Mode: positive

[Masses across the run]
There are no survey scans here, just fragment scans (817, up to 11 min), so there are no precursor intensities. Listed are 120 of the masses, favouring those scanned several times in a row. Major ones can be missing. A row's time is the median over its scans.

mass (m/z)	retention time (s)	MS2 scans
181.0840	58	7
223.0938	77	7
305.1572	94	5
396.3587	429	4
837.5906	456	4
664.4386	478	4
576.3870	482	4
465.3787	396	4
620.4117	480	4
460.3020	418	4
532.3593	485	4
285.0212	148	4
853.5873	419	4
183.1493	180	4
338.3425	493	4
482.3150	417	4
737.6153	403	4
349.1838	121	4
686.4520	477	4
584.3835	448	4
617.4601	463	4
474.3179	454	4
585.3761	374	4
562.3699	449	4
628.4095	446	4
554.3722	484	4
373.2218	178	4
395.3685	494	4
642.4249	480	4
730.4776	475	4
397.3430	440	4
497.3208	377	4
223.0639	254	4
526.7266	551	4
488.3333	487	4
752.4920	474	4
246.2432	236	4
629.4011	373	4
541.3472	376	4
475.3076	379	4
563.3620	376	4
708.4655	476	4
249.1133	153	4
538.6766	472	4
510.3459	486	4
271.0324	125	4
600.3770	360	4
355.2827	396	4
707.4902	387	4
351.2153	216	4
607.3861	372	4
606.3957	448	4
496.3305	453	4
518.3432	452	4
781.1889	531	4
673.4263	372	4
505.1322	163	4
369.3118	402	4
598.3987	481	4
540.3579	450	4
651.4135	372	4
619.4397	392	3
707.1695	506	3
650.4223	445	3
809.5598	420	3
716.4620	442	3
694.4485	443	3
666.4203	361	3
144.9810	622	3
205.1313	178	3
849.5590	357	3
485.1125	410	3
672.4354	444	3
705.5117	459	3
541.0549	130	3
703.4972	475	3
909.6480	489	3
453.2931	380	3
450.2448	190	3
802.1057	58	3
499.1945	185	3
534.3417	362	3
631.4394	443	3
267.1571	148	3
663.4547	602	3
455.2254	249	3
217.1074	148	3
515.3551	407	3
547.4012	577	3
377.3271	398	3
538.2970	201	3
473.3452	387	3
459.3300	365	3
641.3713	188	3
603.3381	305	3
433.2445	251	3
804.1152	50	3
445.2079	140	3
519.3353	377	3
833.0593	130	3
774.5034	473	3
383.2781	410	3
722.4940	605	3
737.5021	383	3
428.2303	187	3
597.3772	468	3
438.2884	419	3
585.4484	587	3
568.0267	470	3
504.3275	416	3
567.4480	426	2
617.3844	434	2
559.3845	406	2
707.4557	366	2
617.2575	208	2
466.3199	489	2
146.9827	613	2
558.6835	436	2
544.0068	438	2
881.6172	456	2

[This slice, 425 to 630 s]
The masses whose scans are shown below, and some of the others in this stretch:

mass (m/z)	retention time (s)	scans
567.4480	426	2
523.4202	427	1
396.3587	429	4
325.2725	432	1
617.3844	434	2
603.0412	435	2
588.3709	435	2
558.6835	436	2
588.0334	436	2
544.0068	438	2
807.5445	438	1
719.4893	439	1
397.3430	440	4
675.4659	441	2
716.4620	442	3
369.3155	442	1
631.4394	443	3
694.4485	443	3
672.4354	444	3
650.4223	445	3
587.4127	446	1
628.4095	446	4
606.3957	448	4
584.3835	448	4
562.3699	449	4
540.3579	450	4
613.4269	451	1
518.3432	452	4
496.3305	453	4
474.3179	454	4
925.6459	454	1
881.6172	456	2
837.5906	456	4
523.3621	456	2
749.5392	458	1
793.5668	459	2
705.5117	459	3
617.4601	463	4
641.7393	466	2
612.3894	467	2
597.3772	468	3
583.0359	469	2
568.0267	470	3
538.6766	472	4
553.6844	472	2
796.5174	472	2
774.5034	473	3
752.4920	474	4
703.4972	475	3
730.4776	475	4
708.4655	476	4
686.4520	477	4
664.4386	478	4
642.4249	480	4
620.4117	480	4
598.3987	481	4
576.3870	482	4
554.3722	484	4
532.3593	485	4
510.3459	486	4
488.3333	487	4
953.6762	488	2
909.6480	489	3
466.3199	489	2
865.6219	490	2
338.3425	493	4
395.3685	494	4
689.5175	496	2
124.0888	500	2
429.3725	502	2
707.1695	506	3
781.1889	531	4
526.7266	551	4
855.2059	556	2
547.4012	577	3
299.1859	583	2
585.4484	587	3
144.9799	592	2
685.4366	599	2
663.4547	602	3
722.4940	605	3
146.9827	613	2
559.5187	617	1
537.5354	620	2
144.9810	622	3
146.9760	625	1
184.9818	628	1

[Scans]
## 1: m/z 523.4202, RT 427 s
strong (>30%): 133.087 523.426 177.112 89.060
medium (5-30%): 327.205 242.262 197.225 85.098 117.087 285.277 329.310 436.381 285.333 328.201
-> Low-mass fragments fit 89.060 C4H9O2+.

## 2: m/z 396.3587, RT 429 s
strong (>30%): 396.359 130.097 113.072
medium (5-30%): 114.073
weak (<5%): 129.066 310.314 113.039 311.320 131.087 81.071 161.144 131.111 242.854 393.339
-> Ion formula probably C23H46N3O2+. A better scan would help confirm this. Confidence 0.79.

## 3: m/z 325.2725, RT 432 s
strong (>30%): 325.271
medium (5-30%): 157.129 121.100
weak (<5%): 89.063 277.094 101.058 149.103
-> Ion formula probably C18H38NaO3+. Another ion of the same compound would help confirm this.

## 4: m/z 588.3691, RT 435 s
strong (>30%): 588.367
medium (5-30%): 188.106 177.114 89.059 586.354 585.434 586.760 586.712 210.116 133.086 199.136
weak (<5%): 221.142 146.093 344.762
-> Low-mass fragments fit 133.086 C6H13O3+, 89.059 C4H9O2+.

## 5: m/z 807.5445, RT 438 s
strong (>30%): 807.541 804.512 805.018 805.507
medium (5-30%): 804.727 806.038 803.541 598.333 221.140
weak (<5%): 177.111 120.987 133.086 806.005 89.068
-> Ion formula probably C40H80NaO14+. Another ion of the same compound would help confirm this. Some main peaks are unassigned, so the spectrum may be mixed.

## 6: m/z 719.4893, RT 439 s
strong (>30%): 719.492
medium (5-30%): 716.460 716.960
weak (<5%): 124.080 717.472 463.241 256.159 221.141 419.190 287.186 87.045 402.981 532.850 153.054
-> Ion formula probably C36H72NaO12+. A better scan would help confirm this.

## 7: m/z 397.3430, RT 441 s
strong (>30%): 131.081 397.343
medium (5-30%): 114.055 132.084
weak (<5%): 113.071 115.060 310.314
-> Ion C23H45N2O3+, likely [M+H]+ of C23H44N2O3; structure open. Confidence 0.79.
Ranked candidates for C23H44N2O3 [M+H]+:
0.16 CCCCCCCCCCCCCCCCCC(=O)NCCN1CCOC1=O (in silico)
0.84 other

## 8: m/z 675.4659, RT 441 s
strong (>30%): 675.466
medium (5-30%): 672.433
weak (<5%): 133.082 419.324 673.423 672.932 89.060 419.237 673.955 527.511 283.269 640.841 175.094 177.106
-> Ion formula probably C34H68NaO11+. A better scan would help confirm this.

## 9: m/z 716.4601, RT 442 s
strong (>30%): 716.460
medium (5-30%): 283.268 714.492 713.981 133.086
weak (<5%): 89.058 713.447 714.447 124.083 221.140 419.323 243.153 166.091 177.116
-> Ion formula probably C34H70NO12S+.

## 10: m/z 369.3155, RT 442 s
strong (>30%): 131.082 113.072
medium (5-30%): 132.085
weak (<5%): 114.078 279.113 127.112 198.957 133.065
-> Ion formula probably C26H41O+. May be an in-source fragment. Some main peaks are unassigned, so the spectrum may be mixed.

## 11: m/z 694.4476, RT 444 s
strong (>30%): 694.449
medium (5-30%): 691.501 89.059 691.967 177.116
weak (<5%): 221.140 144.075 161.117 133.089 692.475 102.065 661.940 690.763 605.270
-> Low-mass fragments fit 161.117 C8H17O3+.

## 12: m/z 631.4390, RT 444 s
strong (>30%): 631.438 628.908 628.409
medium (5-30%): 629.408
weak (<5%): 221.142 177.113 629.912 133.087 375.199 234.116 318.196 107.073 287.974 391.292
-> Ion formula probably C32H64NaO10+.

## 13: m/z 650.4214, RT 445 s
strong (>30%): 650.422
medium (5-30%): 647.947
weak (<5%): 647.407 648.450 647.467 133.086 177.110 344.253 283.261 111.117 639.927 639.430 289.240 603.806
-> Low-mass fragments fit 133.086 C6H13O3+, 111.117 C8H15+.

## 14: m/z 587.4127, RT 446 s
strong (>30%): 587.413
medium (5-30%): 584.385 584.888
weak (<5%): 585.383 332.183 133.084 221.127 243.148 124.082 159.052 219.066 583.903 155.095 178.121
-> Ion formula probably C30H60NaO9+. A better scan would help confirm this.

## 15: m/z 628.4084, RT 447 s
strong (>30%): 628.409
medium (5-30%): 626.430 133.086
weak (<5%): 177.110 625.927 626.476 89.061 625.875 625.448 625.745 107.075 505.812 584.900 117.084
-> Ion formula probably C30H62NO10S+. A better scan would help confirm this.

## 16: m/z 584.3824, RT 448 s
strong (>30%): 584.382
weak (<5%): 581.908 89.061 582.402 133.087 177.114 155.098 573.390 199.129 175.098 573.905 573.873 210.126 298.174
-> No confident match or formula.

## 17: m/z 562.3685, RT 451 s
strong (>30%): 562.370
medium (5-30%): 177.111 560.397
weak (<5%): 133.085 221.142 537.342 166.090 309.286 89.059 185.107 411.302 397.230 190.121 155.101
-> Low-mass fragments fit 89.059 C4H9O2+.

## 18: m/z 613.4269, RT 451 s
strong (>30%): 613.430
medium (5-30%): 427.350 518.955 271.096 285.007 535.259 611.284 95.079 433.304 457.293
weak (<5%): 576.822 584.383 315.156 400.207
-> Ion formula probably C32H62NaO9+. A better scan would help confirm this.

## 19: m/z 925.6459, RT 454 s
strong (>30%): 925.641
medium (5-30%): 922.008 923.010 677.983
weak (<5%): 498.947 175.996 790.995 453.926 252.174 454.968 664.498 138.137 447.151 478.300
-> Ion formula probably C46H94NaO16+. Another ion of the same compound would help confirm this.

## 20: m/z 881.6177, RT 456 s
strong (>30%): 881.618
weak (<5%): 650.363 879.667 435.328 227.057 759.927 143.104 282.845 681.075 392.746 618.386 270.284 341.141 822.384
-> Ion formula probably C44H90NaO15+. Another ion of the same compound would help confirm this.

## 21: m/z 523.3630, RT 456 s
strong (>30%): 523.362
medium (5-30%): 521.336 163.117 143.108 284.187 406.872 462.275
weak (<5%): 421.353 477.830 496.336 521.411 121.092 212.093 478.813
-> Ion formula probably C28H52NaO7+. A better scan would help confirm this.

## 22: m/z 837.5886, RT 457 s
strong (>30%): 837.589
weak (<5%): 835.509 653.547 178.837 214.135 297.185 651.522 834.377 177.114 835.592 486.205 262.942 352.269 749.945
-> Ion formula probably C42H86NaO14+. Another ion of the same compound would help confirm this.

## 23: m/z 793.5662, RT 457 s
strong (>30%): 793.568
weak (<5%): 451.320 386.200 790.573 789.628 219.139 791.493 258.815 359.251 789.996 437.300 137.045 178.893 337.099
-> Ion formula probably C40H82NaO13+. Another ion of the same compound would help confirm this.

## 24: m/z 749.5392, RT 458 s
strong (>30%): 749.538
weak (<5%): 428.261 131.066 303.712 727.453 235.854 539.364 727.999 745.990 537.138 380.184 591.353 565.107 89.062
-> Ion formula probably C38H78NaO12+. Another ion of the same compound would help confirm this.

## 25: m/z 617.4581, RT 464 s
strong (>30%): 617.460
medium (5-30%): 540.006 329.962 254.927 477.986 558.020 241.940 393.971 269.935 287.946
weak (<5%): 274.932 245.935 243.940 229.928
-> Ion formula probably C32H66NaO9+. Another ion of the same compound would help confirm this.

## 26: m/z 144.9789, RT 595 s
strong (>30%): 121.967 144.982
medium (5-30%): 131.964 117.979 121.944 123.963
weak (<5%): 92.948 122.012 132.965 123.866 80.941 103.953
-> Reads as inorganic or metal-containing ion. Confidence 0.80.

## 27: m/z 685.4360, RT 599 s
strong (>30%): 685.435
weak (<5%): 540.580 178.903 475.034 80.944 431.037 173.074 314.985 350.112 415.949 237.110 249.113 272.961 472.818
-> Ion formula C42H63NaO4P+; adduct and structure open. Another ion of the same compound would help confirm this.

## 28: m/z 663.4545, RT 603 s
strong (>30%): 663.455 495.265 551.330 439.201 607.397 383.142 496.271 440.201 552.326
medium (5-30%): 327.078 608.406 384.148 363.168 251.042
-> [M+H]+ of C42H63O4P, probably Tris(2,4-di-tert-butylphenyl)phosphate, CC(C)(C)c1ccc(OP(=O)(Oc2ccc(C(C)(C)C)cc2C(C)(C)C)Oc2ccc(C(C)(C)C)cc2C(C)(C)C)c(C(C)(C)C)c1. Confidence 0.80.
Ranked candidates for C42H63O4P [M+H]+:
0.80 Tris(2,4-di-tert-butylphenyl)phosphate, CC(C)(C)c1ccc(OP(=O)(Oc2ccc(C(C)(C)C)cc2C(C)(C)C)Oc2ccc(C(C)(C)C)cc2C(C)(C)C)c(C(C)(C)C)c1
0.20 other

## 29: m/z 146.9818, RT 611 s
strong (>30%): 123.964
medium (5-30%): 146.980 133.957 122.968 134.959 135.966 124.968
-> Reads as inorganic or metal-containing ion. Confidence 0.80.

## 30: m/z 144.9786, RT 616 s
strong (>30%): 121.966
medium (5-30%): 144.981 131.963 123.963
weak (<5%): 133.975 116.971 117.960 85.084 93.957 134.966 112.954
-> Reads as inorganic or metal-containing ion. Confidence 0.80.

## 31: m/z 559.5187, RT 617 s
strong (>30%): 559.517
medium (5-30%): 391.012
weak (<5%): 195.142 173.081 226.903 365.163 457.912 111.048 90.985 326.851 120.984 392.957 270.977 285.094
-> Ion formula probably C34H68N2NaO2+. Another ion of the same compound would help confirm this.

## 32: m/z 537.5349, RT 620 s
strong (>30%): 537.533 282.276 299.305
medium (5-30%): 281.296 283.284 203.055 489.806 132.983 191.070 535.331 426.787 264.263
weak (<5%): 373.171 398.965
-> Ion formula probably C34H69N2O2+.

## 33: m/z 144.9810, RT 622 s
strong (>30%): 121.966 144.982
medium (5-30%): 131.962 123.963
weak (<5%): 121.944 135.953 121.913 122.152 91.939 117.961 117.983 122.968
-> Reads as inorganic or metal-containing ion. Confidence 0.80.

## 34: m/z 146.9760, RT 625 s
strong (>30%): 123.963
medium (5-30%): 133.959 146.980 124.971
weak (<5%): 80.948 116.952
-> Reads as inorganic or metal-containing ion. A better scan would help confirm this. Confidence 0.76.

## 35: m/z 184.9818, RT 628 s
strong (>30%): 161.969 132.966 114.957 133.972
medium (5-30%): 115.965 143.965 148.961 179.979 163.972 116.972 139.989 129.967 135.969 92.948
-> Reads as inorganic or metal-containing ion. Confidence 0.80.

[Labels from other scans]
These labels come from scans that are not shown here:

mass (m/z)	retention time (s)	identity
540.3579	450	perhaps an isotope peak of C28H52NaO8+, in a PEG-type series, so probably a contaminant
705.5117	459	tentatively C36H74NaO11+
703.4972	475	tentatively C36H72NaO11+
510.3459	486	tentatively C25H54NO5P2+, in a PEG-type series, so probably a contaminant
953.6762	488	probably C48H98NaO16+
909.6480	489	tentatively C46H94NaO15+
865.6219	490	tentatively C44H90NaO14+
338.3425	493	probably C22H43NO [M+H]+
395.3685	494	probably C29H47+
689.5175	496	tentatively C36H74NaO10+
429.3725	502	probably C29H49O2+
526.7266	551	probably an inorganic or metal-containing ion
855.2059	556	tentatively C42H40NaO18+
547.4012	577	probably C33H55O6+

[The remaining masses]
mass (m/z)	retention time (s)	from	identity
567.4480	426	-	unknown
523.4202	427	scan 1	unknown
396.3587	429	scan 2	tentatively C23H46N3O2+
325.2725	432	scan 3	tentatively C18H38NaO3+
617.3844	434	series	likely an ethoxylated polymer, in a series with steps of C2H4O
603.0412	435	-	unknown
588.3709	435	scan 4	unknown
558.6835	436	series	likely an ethoxylated polymer, in a series with steps of C2H4O
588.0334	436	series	likely an ethoxylated polymer, in a series with steps of C2H4O
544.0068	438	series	likely an ethoxylated polymer, in a series with steps of C2H4O
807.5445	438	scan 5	tentatively C40H80NaO14+ (the spectrum may be mixed)
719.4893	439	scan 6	tentatively C36H72NaO12+
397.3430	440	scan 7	probably C23H44N2O3 [M+H]+
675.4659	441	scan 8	tentatively C34H68NaO11+
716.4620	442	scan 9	tentatively C34H70NO12S+, in a PEG-type series, so probably a contaminant
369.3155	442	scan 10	tentatively C26H41O+ (the spectrum may be mixed)
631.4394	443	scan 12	tentatively C32H64NaO10+
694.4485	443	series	likely an ethoxylated polymer, in a series with steps of C2H4O
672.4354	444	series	likely an ethoxylated polymer, in a series with steps of C2H4O
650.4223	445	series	likely an ethoxylated polymer, in a series with steps of C2H4O
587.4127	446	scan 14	tentatively C30H60NaO9+
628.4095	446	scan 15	tentatively C30H62NO10S+, in a PEG-type series, so probably a contaminant
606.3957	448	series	likely an ethoxylated polymer, in a series with steps of C2H4O
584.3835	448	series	likely an ethoxylated polymer, in a series with steps of C2H4O
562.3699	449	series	likely an ethoxylated polymer, in a series with steps of C2H4O
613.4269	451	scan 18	tentatively C32H62NaO9+
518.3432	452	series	likely an ethoxylated polymer, in a series with steps of C2H4O
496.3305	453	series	likely an ethoxylated polymer, in a series with steps of C2H4O
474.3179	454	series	likely an ethoxylated polymer, in a series with steps of C2H4O
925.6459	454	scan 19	tentatively C46H94NaO16+
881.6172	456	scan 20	tentatively C44H90NaO15+
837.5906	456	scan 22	tentatively C42H86NaO14+
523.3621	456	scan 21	tentatively C28H52NaO7+
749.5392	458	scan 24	tentatively C38H78NaO12+
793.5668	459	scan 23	tentatively C40H82NaO13+
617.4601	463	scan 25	tentatively C32H66NaO9+
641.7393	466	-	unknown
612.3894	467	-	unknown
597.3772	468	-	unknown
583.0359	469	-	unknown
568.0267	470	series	likely an ethoxylated polymer, in a series with steps of C2H4O
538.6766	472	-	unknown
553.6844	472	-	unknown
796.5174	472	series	likely an ethoxylated polymer, in a series with steps of C2H4O
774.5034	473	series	likely an ethoxylated polymer, in a series with steps of C2H4O
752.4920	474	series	likely an ethoxylated polymer, in a series with steps of C2H4O
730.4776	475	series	likely an ethoxylated polymer, in a series with steps of C2H4O
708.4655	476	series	likely an ethoxylated polymer, in a series with steps of C2H4O
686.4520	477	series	likely an ethoxylated polymer, in a series with steps of C2H4O
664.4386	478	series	likely an ethoxylated polymer, in a series with steps of C2H4O
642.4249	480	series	likely an ethoxylated polymer, in a series with steps of C2H4O
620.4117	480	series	likely an ethoxylated polymer, in a series with steps of C2H4O
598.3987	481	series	likely an ethoxylated polymer, in a series with steps of C2H4O
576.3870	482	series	likely an ethoxylated polymer, in a series with steps of C2H4O
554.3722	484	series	likely an ethoxylated polymer, in a series with steps of C2H4O
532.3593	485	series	likely an ethoxylated polymer, in a series with steps of C2H4O
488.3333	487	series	likely an ethoxylated polymer, in a series with steps of C2H4O
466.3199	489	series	likely an ethoxylated polymer, in a series with steps of C2H4O
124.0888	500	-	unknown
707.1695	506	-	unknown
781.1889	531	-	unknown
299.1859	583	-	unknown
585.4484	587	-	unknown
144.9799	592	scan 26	probably an inorganic or metal-containing ion
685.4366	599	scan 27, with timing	probably [M+Na]+ of the molecule that gives 663.4547 (likely Tris(2,4-di-tert-butylphenyl)phosphate), usually a lab contaminant
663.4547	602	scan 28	likely Tris(2,4-di-tert-butylphenyl)phosphate, C42H63O4P [M+H]+, usually a lab contaminant
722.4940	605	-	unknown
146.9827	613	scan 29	probably an inorganic or metal-containing ion
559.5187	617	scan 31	tentatively C34H68N2NaO2+
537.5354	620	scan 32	tentatively C34H69N2O2+
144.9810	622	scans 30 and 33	probably an inorganic or metal-containing ion
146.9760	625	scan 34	probably an inorganic or metal-containing ion
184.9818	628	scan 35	probably an inorganic or metal-containing ion

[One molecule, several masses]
- At 602 s, 2 masses probably come from one molecule, likely Tris(2,4-di-tert-butylphenyl)phosphate (C42H63O4P), usually a lab contaminant: 663.4547 [M+H]+ and 685.4366 [M+Na]+.